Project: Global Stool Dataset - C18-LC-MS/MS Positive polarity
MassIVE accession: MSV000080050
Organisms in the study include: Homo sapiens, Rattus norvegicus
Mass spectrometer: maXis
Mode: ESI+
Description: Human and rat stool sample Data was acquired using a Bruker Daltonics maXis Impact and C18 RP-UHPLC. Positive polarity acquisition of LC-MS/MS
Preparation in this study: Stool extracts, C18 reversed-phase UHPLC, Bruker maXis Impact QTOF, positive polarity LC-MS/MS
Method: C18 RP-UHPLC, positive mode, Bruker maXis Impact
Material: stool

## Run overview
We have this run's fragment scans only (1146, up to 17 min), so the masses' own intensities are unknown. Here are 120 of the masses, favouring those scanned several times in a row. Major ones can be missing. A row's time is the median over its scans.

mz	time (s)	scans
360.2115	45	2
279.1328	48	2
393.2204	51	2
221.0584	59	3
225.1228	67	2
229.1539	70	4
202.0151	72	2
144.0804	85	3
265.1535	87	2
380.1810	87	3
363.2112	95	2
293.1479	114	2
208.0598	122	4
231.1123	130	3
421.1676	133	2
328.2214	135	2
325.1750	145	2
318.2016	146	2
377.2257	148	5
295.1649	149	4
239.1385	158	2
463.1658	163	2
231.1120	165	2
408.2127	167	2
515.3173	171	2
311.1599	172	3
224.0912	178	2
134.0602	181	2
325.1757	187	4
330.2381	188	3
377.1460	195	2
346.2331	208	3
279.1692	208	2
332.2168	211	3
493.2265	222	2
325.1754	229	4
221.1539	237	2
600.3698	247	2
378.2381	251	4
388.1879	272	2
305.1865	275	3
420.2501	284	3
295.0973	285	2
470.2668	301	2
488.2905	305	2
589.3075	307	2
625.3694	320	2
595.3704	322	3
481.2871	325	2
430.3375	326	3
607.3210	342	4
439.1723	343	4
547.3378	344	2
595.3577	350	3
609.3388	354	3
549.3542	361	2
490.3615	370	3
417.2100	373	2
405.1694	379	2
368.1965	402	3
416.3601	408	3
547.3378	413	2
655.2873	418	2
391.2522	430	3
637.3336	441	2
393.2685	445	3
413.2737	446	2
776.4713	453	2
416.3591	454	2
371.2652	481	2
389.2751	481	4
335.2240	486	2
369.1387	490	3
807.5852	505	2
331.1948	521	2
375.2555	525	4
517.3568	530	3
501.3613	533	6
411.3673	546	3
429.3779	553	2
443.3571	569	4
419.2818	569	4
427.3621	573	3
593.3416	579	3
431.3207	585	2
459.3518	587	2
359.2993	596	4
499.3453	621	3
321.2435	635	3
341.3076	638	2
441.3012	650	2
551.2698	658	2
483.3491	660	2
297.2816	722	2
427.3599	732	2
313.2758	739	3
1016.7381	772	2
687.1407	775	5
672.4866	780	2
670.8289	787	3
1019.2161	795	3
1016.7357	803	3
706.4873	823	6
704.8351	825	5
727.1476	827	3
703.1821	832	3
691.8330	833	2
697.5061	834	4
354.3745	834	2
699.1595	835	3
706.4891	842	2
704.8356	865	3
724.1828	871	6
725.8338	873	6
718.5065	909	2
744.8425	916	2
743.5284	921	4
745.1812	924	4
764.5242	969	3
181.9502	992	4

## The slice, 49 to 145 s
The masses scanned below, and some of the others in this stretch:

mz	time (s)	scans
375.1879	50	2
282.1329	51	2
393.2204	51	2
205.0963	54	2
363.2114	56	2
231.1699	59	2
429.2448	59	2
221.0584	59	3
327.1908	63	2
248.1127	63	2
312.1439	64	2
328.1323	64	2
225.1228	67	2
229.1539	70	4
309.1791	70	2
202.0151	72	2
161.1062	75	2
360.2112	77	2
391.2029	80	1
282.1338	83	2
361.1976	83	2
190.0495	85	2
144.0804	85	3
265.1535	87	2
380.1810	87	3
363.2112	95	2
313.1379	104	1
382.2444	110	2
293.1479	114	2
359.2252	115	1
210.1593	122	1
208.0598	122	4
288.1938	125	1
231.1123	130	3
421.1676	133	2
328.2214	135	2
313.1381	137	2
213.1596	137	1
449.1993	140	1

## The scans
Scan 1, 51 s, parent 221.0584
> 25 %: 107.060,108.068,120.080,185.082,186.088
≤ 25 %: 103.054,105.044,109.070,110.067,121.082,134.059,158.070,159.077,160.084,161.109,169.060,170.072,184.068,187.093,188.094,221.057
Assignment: C10H10ClN4+; most likely C10H9ClN4 as [M+H]+. No structure assigned. Confidence 0.91.
Peak formulas, by exact mass: 103.054: C8H7+; 107.060: C6H7N2+; 120.080: C8H10N+; 158.070: C9H8N3+ (CH2ClN lost); 170.072: C10H8N3+ (H2ClN lost); 185.082: C10H9N4+ (HCl lost); 221.057: precursor
Candidates for C10H9ClN4 [M+H]+, with the chance of each: 4-N-(6-chloropyridazin-3-yl)benzene-1,4-diamine, Nc1ccc(Nc2ccc(Cl)nn2)cc1 (28%); 4-N-(5-chloropyrimidin-2-yl)benzene-1,4-diamine, Nc1ccc(Nc2ncc(Cl)cn2)cc1 (4%); Nc1ccc(Nc2nccc(Cl)n2)cc1 (in silico) (3%); other (65%)

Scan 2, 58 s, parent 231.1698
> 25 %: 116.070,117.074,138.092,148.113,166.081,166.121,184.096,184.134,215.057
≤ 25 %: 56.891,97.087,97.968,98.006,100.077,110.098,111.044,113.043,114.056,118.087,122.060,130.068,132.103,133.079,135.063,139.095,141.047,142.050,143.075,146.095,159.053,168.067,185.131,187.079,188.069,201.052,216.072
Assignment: Best ion formula, uncertain: C11H23N2O3+. A better scan would help confirm this.

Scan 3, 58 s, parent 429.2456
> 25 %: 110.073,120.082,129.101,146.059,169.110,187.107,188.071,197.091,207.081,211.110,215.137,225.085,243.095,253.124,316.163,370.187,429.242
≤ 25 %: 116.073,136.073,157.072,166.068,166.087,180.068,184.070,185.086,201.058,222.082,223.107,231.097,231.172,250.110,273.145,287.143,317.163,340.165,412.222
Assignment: Unassigned.

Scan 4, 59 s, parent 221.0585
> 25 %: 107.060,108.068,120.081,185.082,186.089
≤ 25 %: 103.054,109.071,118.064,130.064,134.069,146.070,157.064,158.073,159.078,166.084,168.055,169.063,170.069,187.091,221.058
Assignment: C10H10ClN4+; most likely C10H9ClN4 as [M+H]+. No structure assigned. Confidence 0.91.
Peak formulas, by exact mass: 103.054: C8H7+; 107.060: C6H7N2+; 118.064: C8H8N+; 120.081: C8H10N+; 146.070: C8H8N3+ (C2H2ClN lost); 185.082: C10H9N4+ (HCl lost); 221.058: precursor
Candidates for C10H9ClN4 [M+H]+, with the chance of each: 4-N-(6-chloropyridazin-3-yl)benzene-1,4-diamine, Nc1ccc(Nc2ccc(Cl)nn2)cc1 (28%); 4-N-(5-chloropyrimidin-2-yl)benzene-1,4-diamine, Nc1ccc(Nc2ncc(Cl)cn2)cc1 (4%); Nc1ccc(Nc2nccc(Cl)n2)cc1 (in silico) (3%); other (65%)

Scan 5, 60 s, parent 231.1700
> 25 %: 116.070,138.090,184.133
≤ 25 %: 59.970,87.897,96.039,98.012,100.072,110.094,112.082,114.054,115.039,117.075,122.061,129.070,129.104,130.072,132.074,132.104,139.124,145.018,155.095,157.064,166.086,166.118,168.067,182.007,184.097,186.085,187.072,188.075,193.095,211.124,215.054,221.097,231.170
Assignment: Best ion formula, uncertain: C11H23N2O3+. A better scan would help confirm this.

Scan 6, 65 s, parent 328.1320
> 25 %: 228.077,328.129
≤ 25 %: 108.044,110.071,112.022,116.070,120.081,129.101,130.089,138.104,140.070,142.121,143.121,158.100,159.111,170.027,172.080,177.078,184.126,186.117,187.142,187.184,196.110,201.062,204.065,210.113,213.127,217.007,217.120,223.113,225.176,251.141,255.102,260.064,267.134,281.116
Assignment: Fragments with one fitting formula: 120.081 C8H10N+, 116.070 C5H10NO2+. Often a marker: 120.081 (phenylalanine immonium); isomers are possible. Ranked ion formulas (unconfirmed): C14H22N3O4S+, score 0.13.

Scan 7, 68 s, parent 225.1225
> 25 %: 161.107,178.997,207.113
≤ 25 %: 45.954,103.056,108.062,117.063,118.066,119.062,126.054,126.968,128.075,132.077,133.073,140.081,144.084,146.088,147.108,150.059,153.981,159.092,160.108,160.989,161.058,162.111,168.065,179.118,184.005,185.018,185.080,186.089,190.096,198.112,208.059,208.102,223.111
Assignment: Ion formula C11H17N2O3+; adduct and structure open. Confidence 0.95.
Peak formulas, by exact mass: 118.066: C8H8N+; 126.054: C6H8NO2+ (C5H9NO lost); 159.092: C10H11N2+; 161.107: C10H13N2+ (CH2O2 + H2O lost); 168.065: C8H10NO3+ (C3H7N lost); 179.118: C10H15N2O+ (CH2O2 lost); 198.112: C10H16NO3+ (HCN lost); 207.113: C11H15N2O2+ (H2O lost)

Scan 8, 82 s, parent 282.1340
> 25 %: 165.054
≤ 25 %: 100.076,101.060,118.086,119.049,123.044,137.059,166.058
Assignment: Ion formula C14H20NO5+; adduct and structure open. Confidence 1.00.
Peak formulas, by exact mass: 100.076: C5H10NO+; 101.060: C5H9O2+; 118.086: C5H12NO2+; 123.044: C7H7O2+; 137.059: C8H9O2+; 165.054: C9H9O3+

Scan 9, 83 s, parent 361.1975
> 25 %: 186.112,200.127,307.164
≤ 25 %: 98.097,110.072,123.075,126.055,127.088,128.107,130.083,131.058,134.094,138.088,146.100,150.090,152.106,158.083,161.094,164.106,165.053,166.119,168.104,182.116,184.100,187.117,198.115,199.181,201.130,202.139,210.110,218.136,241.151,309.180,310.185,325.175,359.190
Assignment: Ion formula C16H29N2O7+; adduct and structure open. Confidence 0.93.
Peak formulas, by exact mass: 98.097: C6H12N+; 123.075: C3H11N2O3+; 126.055: C6H8NO2+; 128.107: C7H14NO+; 150.090: C9H12NO+; 152.106: C9H14NO+; 164.106: C10H14NO+; 165.053: C9H9O3+; 182.116: C10H16NO2+; 186.112: C9H16NO3+; 199.181: C11H23N2O+; 200.127: C10H18NO3+; 210.110: C11H16NO3+; 307.164: C16H23N2O4+ (3 H2O lost); 325.175: C16H25N2O5+ (2 H2O lost)

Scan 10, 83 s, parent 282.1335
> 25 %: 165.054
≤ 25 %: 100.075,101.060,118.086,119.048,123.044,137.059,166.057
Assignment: Ion formula C14H20NO5+; adduct and structure open. Confidence 1.00.
Peak formulas, by exact mass: 100.075: C5H10NO+; 101.060: C5H9O2+; 118.086: C5H12NO2+; 119.048: C8H7O+; 123.044: C7H7O2+; 137.059: C8H9O2+; 165.054: C9H9O3+

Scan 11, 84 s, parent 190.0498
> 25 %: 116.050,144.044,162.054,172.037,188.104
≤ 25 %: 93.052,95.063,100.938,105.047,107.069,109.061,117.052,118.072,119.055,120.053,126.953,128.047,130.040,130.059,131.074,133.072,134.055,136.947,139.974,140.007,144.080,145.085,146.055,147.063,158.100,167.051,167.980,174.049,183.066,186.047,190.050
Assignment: C10H8NO3+; most likely C10H7NO3 as [M+H]+. No structure assigned. Confidence 0.90.
Peak formulas, by exact mass: 116.050: C8H6N+ (C2H2O3 lost); 144.044: C9H6NO+ (CH2O2 lost); 162.054: C9H8NO2+ (CO lost); 190.050: precursor
Candidates for C10H7NO3 [M+H]+, with the chance of each: Kynurenic acid, O=C(O)c1cc(=O)c2ccccc2[nH]1 (11%); other (89%)

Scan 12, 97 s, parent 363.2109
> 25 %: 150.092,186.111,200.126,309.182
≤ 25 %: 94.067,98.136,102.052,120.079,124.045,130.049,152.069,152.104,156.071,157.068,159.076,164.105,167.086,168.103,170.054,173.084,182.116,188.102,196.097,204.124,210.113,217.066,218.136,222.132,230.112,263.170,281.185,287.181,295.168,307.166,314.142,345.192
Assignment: Fragments with one fitting formula: 168.103 C9H14NO2+, 150.092 C9H12NO+. Ranked ion formulas (unconfirmed): C16H31N2O7+, score 0.08.

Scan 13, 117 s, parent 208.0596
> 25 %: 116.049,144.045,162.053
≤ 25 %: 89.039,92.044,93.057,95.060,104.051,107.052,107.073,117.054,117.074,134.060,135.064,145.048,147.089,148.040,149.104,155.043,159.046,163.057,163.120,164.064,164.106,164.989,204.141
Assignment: C10H10NO4+; most likely C10H9NO4 as [M+H]+. No structure assigned. Confidence 0.96. Likely class: Indoles and derivatives.
Peak formulas, by exact mass: 116.049: C8H6N+ (C2H4O4 lost); 134.060: C8H8NO+ (C2H2O3 lost); 144.045: C9H6NO+ (CH2O2 + H2O lost); 162.053: C9H8NO2+ (CH2O2 lost)
Candidates for C10H9NO4 [M+H]+, with the chance of each: 2-(7-hydroxy-2-oxo-1,3-dihydroindol-3-yl)acetic acid, O=C(O)CC1C(=O)Nc2c(O)cccc21 (14%); 2-(6-hydroxy-2-oxo-1,3-dihydroindol-3-yl)acetic acid, O=C(O)CC1C(=O)Nc2cc(O)ccc21 (5%); 2-(5-hydroxy-2-oxo-1,3-dihydroindol-3-yl)acetic acid, O=C(O)CC1C(=O)Nc2ccc(O)cc21 (in silico) (3%); other (78%)

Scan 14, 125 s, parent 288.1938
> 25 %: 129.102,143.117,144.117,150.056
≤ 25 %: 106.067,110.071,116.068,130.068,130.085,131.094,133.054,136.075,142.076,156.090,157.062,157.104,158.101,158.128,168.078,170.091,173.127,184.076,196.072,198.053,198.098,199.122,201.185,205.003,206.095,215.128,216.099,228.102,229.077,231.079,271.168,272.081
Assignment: Neutral losses: NH3 to 271.168. Ranked ion formulas (unconfirmed): C13H26N3O4+, score 0.08.

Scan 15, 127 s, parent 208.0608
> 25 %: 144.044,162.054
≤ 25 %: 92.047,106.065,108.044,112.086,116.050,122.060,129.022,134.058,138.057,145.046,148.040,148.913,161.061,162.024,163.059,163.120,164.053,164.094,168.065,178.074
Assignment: C10H10NO4+; most likely C10H9NO4 as [M+H]+. No structure assigned. Confidence 0.95. Likely class: Indoles and derivatives.
Peak formulas, by exact mass: 106.065: C7H8N+; 116.050: C8H6N+ (C2H4O4 lost); 144.044: C9H6NO+ (CH2O2 + H2O lost); 148.040: C8H6NO2+ (C2H4O2 lost); 162.054: C9H8NO2+ (CH2O2 lost)
Candidates for C10H9NO4 [M+H]+, with the chance of each: 2-(7-hydroxy-2-oxo-1,3-dihydroindol-3-yl)acetic acid, O=C(O)CC1C(=O)Nc2c(O)cccc21 (14%); 2-(6-hydroxy-2-oxo-1,3-dihydroindol-3-yl)acetic acid, O=C(O)CC1C(=O)Nc2cc(O)ccc21 (5%); 2-(5-hydroxy-2-oxo-1,3-dihydroindol-3-yl)acetic acid, O=C(O)CC1C(=O)Nc2ccc(O)cc21 (in silico) (3%); other (78%)

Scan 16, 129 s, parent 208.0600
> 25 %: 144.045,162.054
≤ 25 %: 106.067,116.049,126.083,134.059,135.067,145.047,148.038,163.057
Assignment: C10H10NO4+; most likely C10H9NO4 as [M+H]+. No structure assigned. Confidence 0.97. Likely class: Indoles and derivatives.
Peak formulas, by exact mass: 116.049: C8H6N+ (C2H4O4 lost); 134.059: C8H8NO+ (C2H2O3 lost); 144.045: C9H6NO+ (CH2O2 + H2O lost); 162.054: C9H8NO2+ (CH2O2 lost)
Candidates for C10H9NO4 [M+H]+, with the chance of each: 2-(7-hydroxy-2-oxo-1,3-dihydroindol-3-yl)acetic acid, O=C(O)CC1C(=O)Nc2c(O)cccc21 (14%); 2-(6-hydroxy-2-oxo-1,3-dihydroindol-3-yl)acetic acid, O=C(O)CC1C(=O)Nc2cc(O)ccc21 (5%); 2-(5-hydroxy-2-oxo-1,3-dihydroindol-3-yl)acetic acid, O=C(O)CC1C(=O)Nc2ccc(O)cc21 (in silico) (3%); other (78%)

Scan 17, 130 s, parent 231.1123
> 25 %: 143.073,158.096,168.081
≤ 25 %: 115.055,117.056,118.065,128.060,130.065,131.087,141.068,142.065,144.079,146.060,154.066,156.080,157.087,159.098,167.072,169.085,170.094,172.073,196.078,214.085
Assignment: Level 2: Tetrahydroharman-3-carboxylic acid | C13H14N2O2 | [M+H]+ | c1cccc2c3c([nH]c12)C(C)NC(C(=O)O)C3. Class: Harmala alkaloids.
Peak formulas, by exact mass: 115.055: C9H7+; 118.065: C8H8N+; 130.065: C9H8N+ indolylmethyl (quinolinium); 142.065: C10H8N+ (C3H7NO2 lost); 144.079: C10H10N+ (C3H5NO2 lost); 146.060: C9H8NO+ (C4H7NO lost); 154.066: C11H8N+ (C2H7NO2 lost); 156.080: C11H10N+ (C2H5NO2 lost); 158.096: C11H12N+ (C2H3NO2 lost); 168.081: C12H10N+ (CH5NO2 lost)

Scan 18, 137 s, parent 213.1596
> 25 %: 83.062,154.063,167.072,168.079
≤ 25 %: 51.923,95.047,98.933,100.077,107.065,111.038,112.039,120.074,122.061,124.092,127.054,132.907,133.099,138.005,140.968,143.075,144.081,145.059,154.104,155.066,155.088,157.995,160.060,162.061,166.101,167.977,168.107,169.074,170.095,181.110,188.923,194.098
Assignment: Fragments with one fitting formula: 112.039 C5H6NO2+.

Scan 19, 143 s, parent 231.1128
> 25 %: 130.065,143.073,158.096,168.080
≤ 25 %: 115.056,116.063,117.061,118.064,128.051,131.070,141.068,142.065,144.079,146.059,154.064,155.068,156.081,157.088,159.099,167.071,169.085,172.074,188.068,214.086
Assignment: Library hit: Tetrahydroharman-3-carboxylic acid; C13H14N2O2; [M+H]+; C1c2c([nH]c3ccccc23)C(C)NC1C(=O)O. Compound class: Alkaloids and derivatives > Harmala alkaloids.
Peak formulas, by exact mass: 118.064: C8H8N+; 130.065: C9H8N+ indolylmethyl (quinolinium); 141.068: C11H9+ (C2H6N2O2 lost); 142.065: C10H8N+ (C3H7NO2 lost); 146.059: C9H8NO+ (C4H7NO lost); 154.064: C11H8N+ (C2H7NO2 lost); 156.081: C11H10N+ (C2H5NO2 lost); 158.096: C11H12N+ (C2H3NO2 lost); 168.080: C12H10N+ (CH5NO2 lost)

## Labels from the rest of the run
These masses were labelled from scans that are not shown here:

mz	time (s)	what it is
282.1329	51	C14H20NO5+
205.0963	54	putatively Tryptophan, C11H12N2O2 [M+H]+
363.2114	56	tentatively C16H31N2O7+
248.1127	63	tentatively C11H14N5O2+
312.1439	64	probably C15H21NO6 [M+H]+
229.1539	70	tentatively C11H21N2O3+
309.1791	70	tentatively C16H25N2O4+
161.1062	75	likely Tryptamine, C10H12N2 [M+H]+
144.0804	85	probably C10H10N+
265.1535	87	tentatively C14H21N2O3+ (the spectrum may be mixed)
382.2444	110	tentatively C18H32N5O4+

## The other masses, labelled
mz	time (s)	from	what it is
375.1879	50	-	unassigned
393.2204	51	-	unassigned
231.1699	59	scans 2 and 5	tentatively C11H23N2O3+
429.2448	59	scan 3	unassigned
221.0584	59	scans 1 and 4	probably C10H9ClN4 [M+H]+
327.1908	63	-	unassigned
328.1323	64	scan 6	unassigned
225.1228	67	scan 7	C11H17N2O3+
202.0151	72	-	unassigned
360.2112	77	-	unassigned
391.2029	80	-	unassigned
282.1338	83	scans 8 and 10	C14H20NO5+
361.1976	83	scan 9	C16H29N2O7+
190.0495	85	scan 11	probably C10H7NO3 [M+H]+
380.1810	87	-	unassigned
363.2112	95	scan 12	unassigned
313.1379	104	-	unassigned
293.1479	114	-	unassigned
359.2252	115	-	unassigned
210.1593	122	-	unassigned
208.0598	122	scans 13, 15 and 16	probably C10H9NO4 [M+H]+
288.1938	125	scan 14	unassigned
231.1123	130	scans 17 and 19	putatively Tetrahydroharman-3-carboxylic acid, C13H14N2O2 [M+H]+
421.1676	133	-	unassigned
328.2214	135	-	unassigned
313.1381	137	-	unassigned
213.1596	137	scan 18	unassigned
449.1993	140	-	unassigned